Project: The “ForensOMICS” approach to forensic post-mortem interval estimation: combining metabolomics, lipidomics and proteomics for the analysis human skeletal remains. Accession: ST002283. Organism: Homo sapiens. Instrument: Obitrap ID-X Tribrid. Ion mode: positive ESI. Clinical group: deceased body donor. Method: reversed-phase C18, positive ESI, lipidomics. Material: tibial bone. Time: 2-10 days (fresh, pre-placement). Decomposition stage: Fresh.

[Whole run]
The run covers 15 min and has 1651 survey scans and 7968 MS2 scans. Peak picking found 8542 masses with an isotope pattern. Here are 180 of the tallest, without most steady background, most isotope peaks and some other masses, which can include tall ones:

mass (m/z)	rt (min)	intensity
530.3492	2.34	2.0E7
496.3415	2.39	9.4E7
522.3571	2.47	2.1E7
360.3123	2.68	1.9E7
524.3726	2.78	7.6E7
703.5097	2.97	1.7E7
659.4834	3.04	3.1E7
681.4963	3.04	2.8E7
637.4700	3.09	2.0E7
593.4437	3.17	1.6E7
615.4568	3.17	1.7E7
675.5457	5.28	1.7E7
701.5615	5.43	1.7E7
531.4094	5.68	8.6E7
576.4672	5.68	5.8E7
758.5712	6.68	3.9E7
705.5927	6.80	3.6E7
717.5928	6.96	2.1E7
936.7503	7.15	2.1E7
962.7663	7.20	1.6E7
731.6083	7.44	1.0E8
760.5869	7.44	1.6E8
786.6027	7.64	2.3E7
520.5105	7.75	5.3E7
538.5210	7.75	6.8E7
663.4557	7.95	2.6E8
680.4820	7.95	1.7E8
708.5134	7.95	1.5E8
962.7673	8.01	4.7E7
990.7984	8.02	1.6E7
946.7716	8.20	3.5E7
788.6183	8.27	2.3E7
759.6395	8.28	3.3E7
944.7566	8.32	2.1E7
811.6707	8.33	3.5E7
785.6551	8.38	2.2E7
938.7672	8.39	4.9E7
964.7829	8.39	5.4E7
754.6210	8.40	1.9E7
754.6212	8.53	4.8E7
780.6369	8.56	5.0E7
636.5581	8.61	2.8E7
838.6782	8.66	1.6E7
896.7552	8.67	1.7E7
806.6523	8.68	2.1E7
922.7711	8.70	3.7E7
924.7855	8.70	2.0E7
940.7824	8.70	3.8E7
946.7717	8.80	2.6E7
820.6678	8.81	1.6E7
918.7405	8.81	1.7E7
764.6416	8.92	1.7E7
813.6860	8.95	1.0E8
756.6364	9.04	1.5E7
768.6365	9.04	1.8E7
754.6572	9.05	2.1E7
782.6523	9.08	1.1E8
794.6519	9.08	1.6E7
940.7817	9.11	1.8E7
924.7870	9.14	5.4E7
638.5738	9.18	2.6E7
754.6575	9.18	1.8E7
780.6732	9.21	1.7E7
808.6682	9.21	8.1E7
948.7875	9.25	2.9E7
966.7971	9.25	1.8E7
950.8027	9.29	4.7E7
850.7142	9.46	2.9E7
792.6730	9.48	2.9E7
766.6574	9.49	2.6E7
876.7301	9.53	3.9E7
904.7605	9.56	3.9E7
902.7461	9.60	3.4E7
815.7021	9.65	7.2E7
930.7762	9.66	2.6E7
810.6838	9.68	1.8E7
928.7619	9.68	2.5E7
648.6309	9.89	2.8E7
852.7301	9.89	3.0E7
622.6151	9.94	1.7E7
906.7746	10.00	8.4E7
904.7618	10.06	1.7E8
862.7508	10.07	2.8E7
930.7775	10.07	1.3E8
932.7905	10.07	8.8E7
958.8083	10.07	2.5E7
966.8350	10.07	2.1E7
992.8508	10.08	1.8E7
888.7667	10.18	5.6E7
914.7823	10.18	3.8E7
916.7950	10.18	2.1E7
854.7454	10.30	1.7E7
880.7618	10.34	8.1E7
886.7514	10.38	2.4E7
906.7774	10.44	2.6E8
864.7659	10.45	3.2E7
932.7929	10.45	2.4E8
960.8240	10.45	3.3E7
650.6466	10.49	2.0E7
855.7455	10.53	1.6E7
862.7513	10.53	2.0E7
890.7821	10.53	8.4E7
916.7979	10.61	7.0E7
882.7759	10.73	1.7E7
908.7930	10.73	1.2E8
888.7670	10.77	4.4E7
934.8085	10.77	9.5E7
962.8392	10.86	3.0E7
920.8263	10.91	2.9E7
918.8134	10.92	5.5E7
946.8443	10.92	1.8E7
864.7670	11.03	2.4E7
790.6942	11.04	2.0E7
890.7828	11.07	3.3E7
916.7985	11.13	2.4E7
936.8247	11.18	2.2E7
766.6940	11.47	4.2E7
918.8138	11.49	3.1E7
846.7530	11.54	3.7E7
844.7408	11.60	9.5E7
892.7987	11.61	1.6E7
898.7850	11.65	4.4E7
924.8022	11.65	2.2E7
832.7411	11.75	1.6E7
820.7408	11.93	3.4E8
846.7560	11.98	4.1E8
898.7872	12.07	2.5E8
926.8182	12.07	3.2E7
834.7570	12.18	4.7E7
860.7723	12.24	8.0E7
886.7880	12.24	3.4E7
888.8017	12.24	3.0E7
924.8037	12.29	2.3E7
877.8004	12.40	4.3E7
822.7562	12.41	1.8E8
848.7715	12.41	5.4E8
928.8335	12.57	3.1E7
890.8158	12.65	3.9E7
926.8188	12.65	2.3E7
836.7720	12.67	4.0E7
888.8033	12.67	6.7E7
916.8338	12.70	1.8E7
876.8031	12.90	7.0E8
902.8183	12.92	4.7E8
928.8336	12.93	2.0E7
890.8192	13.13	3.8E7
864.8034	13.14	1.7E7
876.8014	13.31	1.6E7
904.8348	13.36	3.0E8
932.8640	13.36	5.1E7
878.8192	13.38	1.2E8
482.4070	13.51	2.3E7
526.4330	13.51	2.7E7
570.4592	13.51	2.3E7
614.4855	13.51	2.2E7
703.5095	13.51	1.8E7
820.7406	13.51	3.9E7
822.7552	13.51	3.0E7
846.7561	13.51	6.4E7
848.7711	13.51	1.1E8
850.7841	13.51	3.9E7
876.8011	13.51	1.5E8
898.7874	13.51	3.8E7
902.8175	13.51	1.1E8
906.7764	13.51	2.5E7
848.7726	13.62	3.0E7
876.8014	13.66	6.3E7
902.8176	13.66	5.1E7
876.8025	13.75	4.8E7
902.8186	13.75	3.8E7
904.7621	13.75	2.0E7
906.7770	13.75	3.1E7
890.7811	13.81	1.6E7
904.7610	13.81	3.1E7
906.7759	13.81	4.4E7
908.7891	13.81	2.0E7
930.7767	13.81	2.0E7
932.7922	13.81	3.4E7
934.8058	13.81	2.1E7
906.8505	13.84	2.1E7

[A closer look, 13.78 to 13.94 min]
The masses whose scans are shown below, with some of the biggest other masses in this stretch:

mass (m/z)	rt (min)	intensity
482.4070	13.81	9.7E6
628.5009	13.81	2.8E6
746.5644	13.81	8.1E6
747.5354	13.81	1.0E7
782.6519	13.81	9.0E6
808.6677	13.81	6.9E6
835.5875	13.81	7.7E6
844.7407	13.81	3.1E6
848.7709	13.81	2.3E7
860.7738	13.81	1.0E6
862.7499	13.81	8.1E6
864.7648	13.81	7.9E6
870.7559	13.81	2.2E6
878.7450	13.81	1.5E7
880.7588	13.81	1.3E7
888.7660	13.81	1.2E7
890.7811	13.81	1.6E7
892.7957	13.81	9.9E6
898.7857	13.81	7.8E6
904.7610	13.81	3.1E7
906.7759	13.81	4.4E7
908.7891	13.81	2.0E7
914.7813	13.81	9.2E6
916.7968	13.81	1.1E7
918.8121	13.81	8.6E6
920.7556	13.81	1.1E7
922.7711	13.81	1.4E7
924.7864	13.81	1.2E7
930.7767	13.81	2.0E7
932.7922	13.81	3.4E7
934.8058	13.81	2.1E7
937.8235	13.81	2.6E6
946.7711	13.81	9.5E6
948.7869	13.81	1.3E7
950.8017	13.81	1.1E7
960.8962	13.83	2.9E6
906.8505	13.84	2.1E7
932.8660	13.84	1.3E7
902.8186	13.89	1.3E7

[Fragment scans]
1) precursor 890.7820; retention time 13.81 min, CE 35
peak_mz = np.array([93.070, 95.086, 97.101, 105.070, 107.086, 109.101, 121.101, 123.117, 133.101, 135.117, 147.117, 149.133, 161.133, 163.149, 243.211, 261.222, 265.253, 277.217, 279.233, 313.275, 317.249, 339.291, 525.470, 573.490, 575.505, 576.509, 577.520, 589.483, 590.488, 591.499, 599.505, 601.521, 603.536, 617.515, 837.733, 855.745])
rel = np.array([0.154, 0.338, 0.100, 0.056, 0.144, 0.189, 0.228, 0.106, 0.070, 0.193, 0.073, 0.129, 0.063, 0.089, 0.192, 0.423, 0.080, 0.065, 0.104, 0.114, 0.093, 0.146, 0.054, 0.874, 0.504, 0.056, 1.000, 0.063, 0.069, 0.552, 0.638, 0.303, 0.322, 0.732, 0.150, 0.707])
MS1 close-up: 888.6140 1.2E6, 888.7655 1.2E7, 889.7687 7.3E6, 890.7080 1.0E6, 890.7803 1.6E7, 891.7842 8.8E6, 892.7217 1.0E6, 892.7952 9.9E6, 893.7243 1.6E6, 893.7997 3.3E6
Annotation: C55H104NO7+; most likely C55H100O7 as [M+NH4]+. No structure assigned. Likely class: Glycerolipids.
Assigned peaks: m/z 855.745 C55H99O6+ (H2O + NH3 lost); m/z 837.733 C55H97O5+ (2 H2O + NH3 lost); m/z 617.515 C39H69O5+; m/z 603.536 C39H71O4+; m/z 601.521 C39H69O4+; m/z 591.499 C37H67O5+; m/z 589.483 C37H65O5+; m/z 577.520 C37H69O4+; m/z 575.505 C37H67O4+; m/z 573.490 C37H65O4+; m/z 339.291 C21H39O3+; m/z 317.249 C21H33O2+; m/z 313.275 C19H37O3+; m/z 279.233 C18H31O2+; m/z 277.217 C18H29O2+; m/z 265.253 C18H33O+; m/z 261.222 C18H29O+; m/z 243.211 C18H27+; m/z 163.149 C12H19+; m/z 161.133 C12H17+; m/z 149.133 C11H17+; m/z 147.117 C11H15+; m/z 133.101 C10H13+; m/z 123.117 C9H15+; m/z 109.101 C8H13+; m/z 107.086 C8H11+; m/z 105.070 C8H9+; m/z 97.101 C7H13+; m/z 95.086 C7H11+; m/z 93.070 C7H9+

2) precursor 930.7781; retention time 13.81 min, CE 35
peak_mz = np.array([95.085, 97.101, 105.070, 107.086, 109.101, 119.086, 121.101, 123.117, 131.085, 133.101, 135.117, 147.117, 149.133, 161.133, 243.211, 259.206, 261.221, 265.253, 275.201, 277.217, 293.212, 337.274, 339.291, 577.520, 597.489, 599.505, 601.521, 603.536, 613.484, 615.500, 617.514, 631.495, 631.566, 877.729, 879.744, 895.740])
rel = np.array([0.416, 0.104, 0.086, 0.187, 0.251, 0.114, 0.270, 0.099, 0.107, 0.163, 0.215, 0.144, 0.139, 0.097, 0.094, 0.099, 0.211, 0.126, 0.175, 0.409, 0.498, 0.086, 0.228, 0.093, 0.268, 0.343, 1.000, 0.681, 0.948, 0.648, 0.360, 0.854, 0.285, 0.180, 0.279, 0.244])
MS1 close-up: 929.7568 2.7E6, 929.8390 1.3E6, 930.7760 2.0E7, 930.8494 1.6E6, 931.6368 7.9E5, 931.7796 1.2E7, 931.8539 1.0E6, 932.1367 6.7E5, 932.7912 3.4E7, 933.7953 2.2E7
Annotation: Best ion formula, uncertain: C57H104NO8+.
Assigned peaks: m/z 895.740 C57H99O7+ (H2O + NH3 lost); m/z 877.729 C57H97O6+ (2 H2O + NH3 lost); m/z 631.566 C41H75O4+; m/z 631.495 C39H67O6+; m/z 617.514 C39H69O5+; m/z 615.500 C39H67O5+; m/z 613.484 C39H65O5+; m/z 603.536 C39H71O4+; m/z 601.521 C39H69O4+; m/z 599.505 C39H67O4+; m/z 597.489 C39H65O4+; m/z 577.520 C37H69O4+; m/z 339.291 C21H39O3+; m/z 337.274 C21H37O3+; m/z 293.212 C18H29O3+; m/z 277.217 C18H29O2+; m/z 275.201 C18H27O2+; m/z 265.253 C18H33O+; m/z 261.221 C18H29O+; m/z 259.206 C18H27O+; m/z 243.211 C18H27+; m/z 161.133 C12H17+; m/z 149.133 C11H17+; m/z 147.117 C11H15+; m/z 133.101 C10H13+; m/z 131.085 C10H11+; m/z 123.117 C9H15+; m/z 119.086 C9H11+; m/z 109.101 C8H13+; m/z 107.086 C8H11+; m/z 105.070 C8H9+; m/z 97.101 C7H13+; m/z 95.085 C7H11+

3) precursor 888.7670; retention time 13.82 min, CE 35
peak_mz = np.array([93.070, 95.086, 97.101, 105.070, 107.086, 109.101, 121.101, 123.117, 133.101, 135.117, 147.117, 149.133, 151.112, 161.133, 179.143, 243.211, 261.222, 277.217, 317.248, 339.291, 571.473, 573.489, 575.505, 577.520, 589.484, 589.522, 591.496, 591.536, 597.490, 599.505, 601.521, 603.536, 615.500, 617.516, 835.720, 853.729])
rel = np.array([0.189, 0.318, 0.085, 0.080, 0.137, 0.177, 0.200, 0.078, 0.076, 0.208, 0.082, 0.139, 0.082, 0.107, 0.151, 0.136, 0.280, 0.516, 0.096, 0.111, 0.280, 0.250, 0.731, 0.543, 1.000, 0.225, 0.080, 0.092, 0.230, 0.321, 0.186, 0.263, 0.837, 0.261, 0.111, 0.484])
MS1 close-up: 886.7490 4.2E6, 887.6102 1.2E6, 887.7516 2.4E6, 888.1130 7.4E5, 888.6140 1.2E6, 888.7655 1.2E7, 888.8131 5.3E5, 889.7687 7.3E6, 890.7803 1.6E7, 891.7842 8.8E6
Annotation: Ion formula C55H102NO7+; adduct and structure open. Likely class: Glycerolipids.
Assigned peaks: m/z 853.729 C55H97O6+ (H2O + NH3 lost); m/z 835.720 C55H95O5+ (2 H2O + NH3 lost); m/z 617.516 C39H69O5+; m/z 615.500 C39H67O5+; m/z 603.536 C39H71O4+; m/z 601.521 C39H69O4+; m/z 599.505 C39H67O4+; m/z 591.536 C38H71O4+; m/z 591.496 C37H67O5+; m/z 589.484 C37H65O5+; m/z 577.520 C37H69O4+; m/z 575.505 C37H67O4+; m/z 573.489 C37H65O4+; m/z 571.473 C37H63O4+; m/z 339.291 C21H39O3+; m/z 317.248 C21H33O2+; m/z 277.217 C18H29O2+; m/z 261.222 C18H29O+; m/z 243.211 C18H27+; m/z 179.143 C12H19O+; m/z 161.133 C12H17+; m/z 151.112 C10H15O+; m/z 149.133 C11H17+; m/z 147.117 C11H15+; m/z 133.101 C10H13+; m/z 123.117 C9H15+; m/z 109.101 C8H13+; m/z 107.086 C8H11+; m/z 105.070 C8H9+; m/z 97.101 C7H13+; m/z 95.086 C7H11+; m/z 93.070 C7H9+

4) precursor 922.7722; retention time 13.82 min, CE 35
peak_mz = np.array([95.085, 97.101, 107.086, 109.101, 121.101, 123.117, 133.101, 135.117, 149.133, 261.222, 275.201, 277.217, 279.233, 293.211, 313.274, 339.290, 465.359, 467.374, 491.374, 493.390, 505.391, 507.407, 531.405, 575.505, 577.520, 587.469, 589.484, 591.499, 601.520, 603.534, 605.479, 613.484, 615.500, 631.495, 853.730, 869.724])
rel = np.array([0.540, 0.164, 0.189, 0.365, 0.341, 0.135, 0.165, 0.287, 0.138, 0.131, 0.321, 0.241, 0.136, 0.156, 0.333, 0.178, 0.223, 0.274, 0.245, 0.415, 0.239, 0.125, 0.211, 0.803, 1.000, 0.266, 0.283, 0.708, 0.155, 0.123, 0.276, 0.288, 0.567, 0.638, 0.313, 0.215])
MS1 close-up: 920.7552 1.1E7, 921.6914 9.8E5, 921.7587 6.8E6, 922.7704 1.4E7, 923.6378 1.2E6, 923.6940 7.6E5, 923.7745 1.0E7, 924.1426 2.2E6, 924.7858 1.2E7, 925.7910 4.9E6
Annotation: Best ion formula, uncertain: C55H104NO9+.
Assigned peaks: m/z 869.724 C55H97O7+ (2 H2O + NH3 lost); m/z 605.479 C37H65O6+; m/z 603.534 C39H71O4+; m/z 601.520 C39H69O4+; m/z 591.499 C37H67O5+; m/z 589.484 C37H65O5+; m/z 577.520 C37H69O4+; m/z 575.505 C37H67O4+; m/z 505.391 C31H53O5+; m/z 493.390 C30H53O5+; m/z 491.374 C30H51O5+; m/z 467.374 C28H51O5+; m/z 465.359 C28H49O5+; m/z 339.290 C21H39O3+; m/z 313.274 C19H37O3+; m/z 293.211 C18H29O3+; m/z 279.233 C18H31O2+; m/z 277.217 C18H29O2+; m/z 275.201 C18H27O2+; m/z 261.222 C18H29O+; m/z 149.133 C11H17+; m/z 133.101 C10H13+; m/z 123.117 C9H15+; m/z 109.101 C8H13+; m/z 107.086 C8H11+; m/z 97.101 C7H13+; m/z 95.085 C7H11+

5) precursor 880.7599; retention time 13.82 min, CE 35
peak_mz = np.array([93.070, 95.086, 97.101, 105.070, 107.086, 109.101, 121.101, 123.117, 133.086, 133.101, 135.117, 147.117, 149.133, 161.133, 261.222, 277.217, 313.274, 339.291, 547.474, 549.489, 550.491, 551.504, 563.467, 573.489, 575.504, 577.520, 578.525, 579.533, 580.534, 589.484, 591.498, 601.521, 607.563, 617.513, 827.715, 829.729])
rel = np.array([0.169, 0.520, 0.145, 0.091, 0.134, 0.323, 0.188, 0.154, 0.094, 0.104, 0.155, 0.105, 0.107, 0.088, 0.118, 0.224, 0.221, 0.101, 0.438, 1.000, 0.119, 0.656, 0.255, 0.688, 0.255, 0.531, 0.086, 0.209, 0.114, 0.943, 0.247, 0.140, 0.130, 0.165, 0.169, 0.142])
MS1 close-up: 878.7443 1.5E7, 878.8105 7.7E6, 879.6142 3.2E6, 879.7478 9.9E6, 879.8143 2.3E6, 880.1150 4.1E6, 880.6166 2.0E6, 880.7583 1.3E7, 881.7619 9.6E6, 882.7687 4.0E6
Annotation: C53H102NO8+; most likely C53H98O8 as [M+NH4]+. No structure assigned. Likely class: Glycerolipids.
Assigned peaks: m/z 827.715 C53H95O6+ (2 H2O + NH3 lost); m/z 591.498 C37H67O5+; m/z 579.533 C37H71O4+; m/z 577.520 C37H69O4+; m/z 575.504 C37H67O4+; m/z 563.467 C35H63O5+; m/z 551.504 C35H67O4+; m/z 549.489 C35H65O4+; m/z 547.474 C35H63O4+; m/z 339.291 C21H39O3+; m/z 313.274 C19H37O3+; m/z 277.217 C18H29O2+; m/z 261.222 C18H29O+; m/z 161.133 C12H17+; m/z 149.133 C11H17+; m/z 147.117 C11H15+; m/z 133.101 C10H13+; m/z 123.117 C9H15+; m/z 109.101 C8H13+; m/z 107.086 C8H11+; m/z 105.070 C8H9+; m/z 97.101 C7H13+; m/z 95.086 C7H11+; m/z 93.070 C7H9+

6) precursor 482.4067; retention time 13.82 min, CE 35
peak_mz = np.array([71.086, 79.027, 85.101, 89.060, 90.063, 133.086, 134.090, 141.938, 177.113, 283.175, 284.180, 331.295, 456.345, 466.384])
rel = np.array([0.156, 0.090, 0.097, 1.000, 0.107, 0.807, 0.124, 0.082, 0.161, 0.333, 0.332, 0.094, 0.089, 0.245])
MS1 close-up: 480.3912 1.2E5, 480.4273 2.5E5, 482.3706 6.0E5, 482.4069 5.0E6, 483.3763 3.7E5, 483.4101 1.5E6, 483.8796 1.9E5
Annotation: C25H56NO7+; most likely C25H52O7 as [M+NH4]+. No structure assigned. Likely class: Organooxygen compounds.
Assigned peaks: m/z 283.175 C12H27O7+ (C13H29N lost); m/z 85.101 C6H13+; m/z 71.086 C5H11+
Ranked candidates for C25H52O7 [M+NH4]+: CCCCCCCCCCCCCOCCOCCOCCOCCOCCOCCO, p=0.27; CCCCCCCCCCCC(C)OCCOCCOCCOCCOCCOCCO (in silico), p=0.08; none of these, p=0.65

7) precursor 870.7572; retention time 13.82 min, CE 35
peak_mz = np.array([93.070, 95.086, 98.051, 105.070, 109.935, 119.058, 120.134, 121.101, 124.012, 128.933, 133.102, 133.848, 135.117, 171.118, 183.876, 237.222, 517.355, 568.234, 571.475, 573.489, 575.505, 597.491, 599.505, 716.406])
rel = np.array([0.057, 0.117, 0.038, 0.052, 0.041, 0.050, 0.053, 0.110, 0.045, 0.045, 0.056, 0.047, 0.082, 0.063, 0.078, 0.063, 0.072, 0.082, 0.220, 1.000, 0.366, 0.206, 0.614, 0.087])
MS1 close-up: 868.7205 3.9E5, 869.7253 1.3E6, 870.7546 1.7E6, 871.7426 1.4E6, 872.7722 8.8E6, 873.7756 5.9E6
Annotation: C55H100NO6+; most likely C55H96O6 as [M+NH4]+. No structure assigned. Likely class: Glycerolipids.
Assigned peaks: m/z 599.505 C39H67O4+; m/z 597.491 C39H65O4+; m/z 575.505 C37H67O4+; m/z 573.489 C37H65O4+; m/z 571.475 C37H63O4+; m/z 517.355 C31H49O6+; m/z 237.222 C16H29O+; m/z 133.102 C10H13+; m/z 105.070 C8H9+; m/z 95.086 C7H11+; m/z 93.070 C7H9+

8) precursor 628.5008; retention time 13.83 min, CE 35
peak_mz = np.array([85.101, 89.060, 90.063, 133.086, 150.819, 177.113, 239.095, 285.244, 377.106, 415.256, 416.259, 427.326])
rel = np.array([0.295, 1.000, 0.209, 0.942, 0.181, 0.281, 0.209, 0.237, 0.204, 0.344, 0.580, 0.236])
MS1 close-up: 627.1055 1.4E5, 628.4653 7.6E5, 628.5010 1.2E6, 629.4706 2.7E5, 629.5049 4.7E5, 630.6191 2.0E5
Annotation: Best ion formula, uncertain: C32H70NO10+. Likely class: Organooxygen compounds.
Assigned peaks: m/z 415.256 C18H39O10+; m/z 285.244 C20H31N+•; m/z 177.113 C8H17O4+; m/z 133.086 C6H13O3+; m/z 89.060 C4H9O2+; m/z 85.101 C6H13+

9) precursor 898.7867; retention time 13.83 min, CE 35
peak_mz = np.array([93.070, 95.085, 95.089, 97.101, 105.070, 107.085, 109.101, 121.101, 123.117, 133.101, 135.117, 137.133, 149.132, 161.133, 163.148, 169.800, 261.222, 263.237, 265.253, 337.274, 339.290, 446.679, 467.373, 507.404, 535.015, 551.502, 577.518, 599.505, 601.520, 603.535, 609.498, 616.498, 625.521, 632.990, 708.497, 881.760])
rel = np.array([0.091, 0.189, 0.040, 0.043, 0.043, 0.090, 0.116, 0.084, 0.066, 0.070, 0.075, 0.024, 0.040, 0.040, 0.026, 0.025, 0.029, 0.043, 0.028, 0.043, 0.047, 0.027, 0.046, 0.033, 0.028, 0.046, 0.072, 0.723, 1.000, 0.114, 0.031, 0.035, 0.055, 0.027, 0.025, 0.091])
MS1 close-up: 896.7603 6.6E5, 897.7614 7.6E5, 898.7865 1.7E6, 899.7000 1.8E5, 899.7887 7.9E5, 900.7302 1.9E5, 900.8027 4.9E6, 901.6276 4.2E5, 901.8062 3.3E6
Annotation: C57H104NO6+; most likely C57H100O6 as [M+NH4]+. No structure assigned. Likely class: Glycerolipids.
Assigned peaks: m/z 881.760 C57H101O6+ (NH3 lost); m/z 625.521 C41H69O4+; m/z 603.535 C39H71O4+; m/z 601.520 C39H69O4+; m/z 599.505 C39H67O4+; m/z 577.518 C37H69O4+; m/z 551.502 C35H67O4+; m/z 467.373 C28H51O5+; m/z 339.290 C21H39O3+; m/z 337.274 C21H37O3+; m/z 263.237 C18H31O+; m/z 149.132 C11H17+; m/z 133.101 C10H13+; m/z 123.117 C9H15+; m/z 109.101 C8H13+; m/z 107.085 C8H11+; m/z 105.070 C8H9+; m/z 97.101 C7H13+; m/z 95.085 C7H11+; m/z 93.070 C7H9+

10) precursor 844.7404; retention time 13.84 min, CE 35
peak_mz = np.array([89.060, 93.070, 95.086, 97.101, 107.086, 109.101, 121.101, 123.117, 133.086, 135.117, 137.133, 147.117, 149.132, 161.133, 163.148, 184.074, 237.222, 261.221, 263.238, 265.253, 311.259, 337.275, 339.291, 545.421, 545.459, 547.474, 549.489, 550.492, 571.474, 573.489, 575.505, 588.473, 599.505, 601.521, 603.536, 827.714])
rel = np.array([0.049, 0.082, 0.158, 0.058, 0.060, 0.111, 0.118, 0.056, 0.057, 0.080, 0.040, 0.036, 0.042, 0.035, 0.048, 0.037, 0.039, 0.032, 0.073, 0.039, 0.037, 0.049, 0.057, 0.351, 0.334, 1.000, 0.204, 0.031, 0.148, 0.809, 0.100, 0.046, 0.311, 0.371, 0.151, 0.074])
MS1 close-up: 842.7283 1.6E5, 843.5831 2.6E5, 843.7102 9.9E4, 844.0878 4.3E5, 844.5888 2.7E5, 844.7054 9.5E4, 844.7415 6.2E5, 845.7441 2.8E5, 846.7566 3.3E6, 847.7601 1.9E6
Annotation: C53H98NO6+; most likely C53H94O6 as [M+NH4]+. No structure assigned. Likely class: Glycerolipids.
Assigned peaks: m/z 827.714 C53H95O6+ (NH3 lost); m/z 603.536 C39H71O4+; m/z 601.521 C39H69O4+; m/z 599.505 C39H67O4+; m/z 575.505 C37H67O4+; m/z 573.489 C37H65O4+; m/z 571.474 C37H63O4+; m/z 549.489 C35H65O4+; m/z 547.474 C35H63O4+; m/z 545.459 C35H61O4+; m/z 545.421 C34H57O5+; m/z 339.291 C21H39O3+; m/z 337.275 C21H37O3+; m/z 263.238 C18H31O+; m/z 163.148 C12H19+; m/z 149.132 C11H17+; m/z 137.133 C10H17+; m/z 123.117 C9H15+; m/z 109.101 C8H13+; m/z 107.086 C8H11+; m/z 97.101 C7H13+; m/z 95.086 C7H11+; m/z 93.070 C7H9+

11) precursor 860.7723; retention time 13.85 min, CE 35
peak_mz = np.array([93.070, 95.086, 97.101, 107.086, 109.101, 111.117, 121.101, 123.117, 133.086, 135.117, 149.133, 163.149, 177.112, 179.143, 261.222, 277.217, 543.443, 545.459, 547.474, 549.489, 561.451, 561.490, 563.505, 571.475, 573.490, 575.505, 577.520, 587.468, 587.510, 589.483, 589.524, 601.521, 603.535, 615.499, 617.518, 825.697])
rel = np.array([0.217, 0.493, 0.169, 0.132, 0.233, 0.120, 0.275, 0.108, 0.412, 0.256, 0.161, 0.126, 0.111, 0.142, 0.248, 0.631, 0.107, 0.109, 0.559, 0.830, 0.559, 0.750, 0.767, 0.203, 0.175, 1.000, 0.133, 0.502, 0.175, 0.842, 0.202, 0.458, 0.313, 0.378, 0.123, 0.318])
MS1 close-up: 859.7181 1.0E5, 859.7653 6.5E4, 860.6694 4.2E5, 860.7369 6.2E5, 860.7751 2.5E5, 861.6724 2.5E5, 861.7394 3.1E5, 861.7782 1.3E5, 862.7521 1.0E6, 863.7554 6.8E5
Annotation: Best ion formula, uncertain: C54H102NO6+.
Assigned peaks: m/z 603.535 C39H71O4+; m/z 601.521 C39H69O4+; m/z 589.483 C37H65O5+; m/z 577.520 C37H69O4+; m/z 575.505 C37H67O4+; m/z 573.490 C37H65O4+; m/z 563.505 C36H67O4+; m/z 561.490 C36H65O4+; m/z 561.451 C35H61O5+; m/z 549.489 C35H65O4+; m/z 547.474 C35H63O4+; m/z 545.459 C35H61O4+; m/z 277.217 C18H29O2+; m/z 261.222 C18H29O+; m/z 179.143 C12H19O+; m/z 163.149 C12H19+; m/z 149.133 C11H17+; m/z 123.117 C9H15+; m/z 111.117 C8H15+; m/z 109.101 C8H13+; m/z 107.086 C8H11+; m/z 97.101 C7H13+; m/z 95.086 C7H11+; m/z 93.070 C7H9+

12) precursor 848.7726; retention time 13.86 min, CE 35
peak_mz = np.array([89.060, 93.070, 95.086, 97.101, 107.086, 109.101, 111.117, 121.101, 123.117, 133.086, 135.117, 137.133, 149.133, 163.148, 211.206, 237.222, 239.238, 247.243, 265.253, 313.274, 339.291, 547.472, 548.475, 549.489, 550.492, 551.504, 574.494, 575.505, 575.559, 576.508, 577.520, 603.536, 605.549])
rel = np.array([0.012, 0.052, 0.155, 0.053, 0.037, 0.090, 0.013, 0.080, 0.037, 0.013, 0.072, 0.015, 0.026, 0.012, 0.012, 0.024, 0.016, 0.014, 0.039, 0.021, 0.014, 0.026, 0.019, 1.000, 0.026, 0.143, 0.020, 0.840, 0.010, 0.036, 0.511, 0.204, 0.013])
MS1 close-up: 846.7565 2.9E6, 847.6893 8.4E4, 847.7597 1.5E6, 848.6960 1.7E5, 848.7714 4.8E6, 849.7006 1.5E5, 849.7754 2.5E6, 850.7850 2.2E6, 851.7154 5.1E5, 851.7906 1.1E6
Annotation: [M+NH4]+ of TG 50:2, C53H98O6 (rule-based lipid annotation).
Assigned peaks: m/z 603.536 C39H71O4+; m/z 577.520 C37H69O4+; m/z 575.505 C37H67O4+; m/z 551.504 C35H67O4+; m/z 549.489 C35H65O4+; m/z 109.101 C8H13+; m/z 97.101 C7H13+; m/z 95.086 C7H11+; m/z 93.070 C7H9+

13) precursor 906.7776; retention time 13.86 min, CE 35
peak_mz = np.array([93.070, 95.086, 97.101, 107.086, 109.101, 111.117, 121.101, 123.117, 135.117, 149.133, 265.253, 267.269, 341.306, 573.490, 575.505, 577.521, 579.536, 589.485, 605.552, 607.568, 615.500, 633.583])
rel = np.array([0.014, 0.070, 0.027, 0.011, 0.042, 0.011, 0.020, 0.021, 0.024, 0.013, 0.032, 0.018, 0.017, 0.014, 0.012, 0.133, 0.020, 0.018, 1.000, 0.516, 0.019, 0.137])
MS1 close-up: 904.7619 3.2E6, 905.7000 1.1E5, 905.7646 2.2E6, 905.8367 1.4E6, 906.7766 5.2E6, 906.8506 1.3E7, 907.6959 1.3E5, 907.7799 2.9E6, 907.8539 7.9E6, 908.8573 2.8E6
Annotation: Best ion formula, uncertain: C55H104NO8+. The spectrum may be mixed.
Assigned peaks: m/z 633.583 C41H77O4+; m/z 607.568 C39H75O4+; m/z 605.552 C39H73O4+; m/z 577.521 C37H69O4+; m/z 109.101 C8H13+; m/z 95.086 C7H11+

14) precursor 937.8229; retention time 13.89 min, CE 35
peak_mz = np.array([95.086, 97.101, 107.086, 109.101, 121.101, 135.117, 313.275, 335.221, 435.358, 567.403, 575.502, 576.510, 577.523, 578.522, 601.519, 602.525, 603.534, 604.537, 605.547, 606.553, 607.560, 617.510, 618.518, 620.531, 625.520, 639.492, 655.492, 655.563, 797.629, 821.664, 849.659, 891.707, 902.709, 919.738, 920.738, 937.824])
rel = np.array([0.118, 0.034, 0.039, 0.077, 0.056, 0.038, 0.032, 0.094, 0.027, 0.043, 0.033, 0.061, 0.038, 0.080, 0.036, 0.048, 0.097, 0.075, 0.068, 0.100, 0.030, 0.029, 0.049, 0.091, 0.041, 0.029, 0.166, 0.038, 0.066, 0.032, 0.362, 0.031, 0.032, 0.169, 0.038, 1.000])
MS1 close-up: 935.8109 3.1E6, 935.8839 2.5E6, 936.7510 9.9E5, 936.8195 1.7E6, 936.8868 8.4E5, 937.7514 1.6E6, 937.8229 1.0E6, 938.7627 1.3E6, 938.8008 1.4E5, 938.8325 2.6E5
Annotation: Best ion formula, uncertain: C61H109O6+. A better scan would help confirm this. The spectrum may be mixed.

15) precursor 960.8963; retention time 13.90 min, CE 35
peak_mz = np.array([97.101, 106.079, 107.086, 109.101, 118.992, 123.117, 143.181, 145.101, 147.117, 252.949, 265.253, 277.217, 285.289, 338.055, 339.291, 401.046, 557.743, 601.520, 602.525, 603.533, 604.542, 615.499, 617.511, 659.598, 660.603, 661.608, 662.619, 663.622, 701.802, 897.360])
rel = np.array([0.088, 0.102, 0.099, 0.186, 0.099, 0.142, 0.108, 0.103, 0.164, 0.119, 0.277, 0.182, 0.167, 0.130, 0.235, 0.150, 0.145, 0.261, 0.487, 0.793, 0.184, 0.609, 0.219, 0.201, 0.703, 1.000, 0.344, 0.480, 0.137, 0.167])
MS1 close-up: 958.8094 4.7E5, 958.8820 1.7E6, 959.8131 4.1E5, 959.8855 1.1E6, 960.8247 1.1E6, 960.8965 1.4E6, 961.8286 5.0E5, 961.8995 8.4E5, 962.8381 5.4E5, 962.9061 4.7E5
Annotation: Ion formula C61H118NO6+; adduct and structure open. Likely class: Glycerolipids.
Assigned peaks: m/z 660.603 C43H80O4+•; m/z 659.598 C43H79O4+; m/z 604.542 C39H72O4+•; m/z 603.533 C39H71O4+; m/z 602.525 C39H70O4+•; m/z 339.291 C24H37N+•; m/z 277.217 C18H29O2+; m/z 265.253 C18H33O+; m/z 147.117 C11H15+; m/z 145.101 C11H13+; m/z 123.117 C9H15+; m/z 109.101 C8H13+; m/z 107.086 C8H11+; m/z 97.101 C7H13+

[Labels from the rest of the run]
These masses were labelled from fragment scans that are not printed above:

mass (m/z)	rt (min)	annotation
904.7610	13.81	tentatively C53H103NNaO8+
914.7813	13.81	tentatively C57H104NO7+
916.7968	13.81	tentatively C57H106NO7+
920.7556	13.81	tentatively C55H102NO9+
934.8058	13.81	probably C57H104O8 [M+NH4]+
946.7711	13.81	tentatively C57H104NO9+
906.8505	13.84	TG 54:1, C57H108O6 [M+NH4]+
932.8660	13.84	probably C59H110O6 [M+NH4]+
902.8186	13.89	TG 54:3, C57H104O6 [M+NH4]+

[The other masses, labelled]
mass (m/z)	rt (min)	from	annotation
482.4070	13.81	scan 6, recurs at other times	probably C25H52O7 [M+NH4]+ (perhaps background, or a peak's tail)
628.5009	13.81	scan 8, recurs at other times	tentatively C32H70NO10+ (perhaps background, or a peak's tail)
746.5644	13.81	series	likely a PEG-type polymer or detergent, one of a series with steps of C2H4O
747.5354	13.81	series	likely a PEG-type polymer or detergent, one of a series with steps of C2H4O
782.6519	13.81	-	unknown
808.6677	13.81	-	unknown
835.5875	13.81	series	likely a PEG-type polymer or detergent, one of a series with steps of C2H4O
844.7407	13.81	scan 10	probably C53H94O6 [M+NH4]+
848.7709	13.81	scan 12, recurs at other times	TG 50:2, C53H98O6 [M+NH4]+ (perhaps background, or a peak's tail)
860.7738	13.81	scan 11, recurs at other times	tentatively C54H102NO6+ (perhaps background, or a peak's tail)
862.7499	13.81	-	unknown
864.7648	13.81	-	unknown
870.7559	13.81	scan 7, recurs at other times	probably C55H96O6 [M+NH4]+ (perhaps background, or a peak's tail)
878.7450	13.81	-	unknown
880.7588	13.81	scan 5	probably C53H98O8 [M+NH4]+
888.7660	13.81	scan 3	C55H102NO7+
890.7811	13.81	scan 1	probably C55H100O7 [M+NH4]+
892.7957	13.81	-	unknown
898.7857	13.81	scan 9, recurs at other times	probably C57H100O6 [M+NH4]+ (perhaps background, or a peak's tail)
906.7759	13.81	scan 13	tentatively C55H104NO8+ (the spectrum may be mixed)
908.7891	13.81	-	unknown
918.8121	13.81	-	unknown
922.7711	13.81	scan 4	tentatively C55H104NO9+
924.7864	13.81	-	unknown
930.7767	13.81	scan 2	tentatively C57H104NO8+
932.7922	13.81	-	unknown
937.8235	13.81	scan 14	tentatively C61H109O6+ (the spectrum may be mixed)
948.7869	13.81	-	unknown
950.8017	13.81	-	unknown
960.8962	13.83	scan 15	C61H118NO6+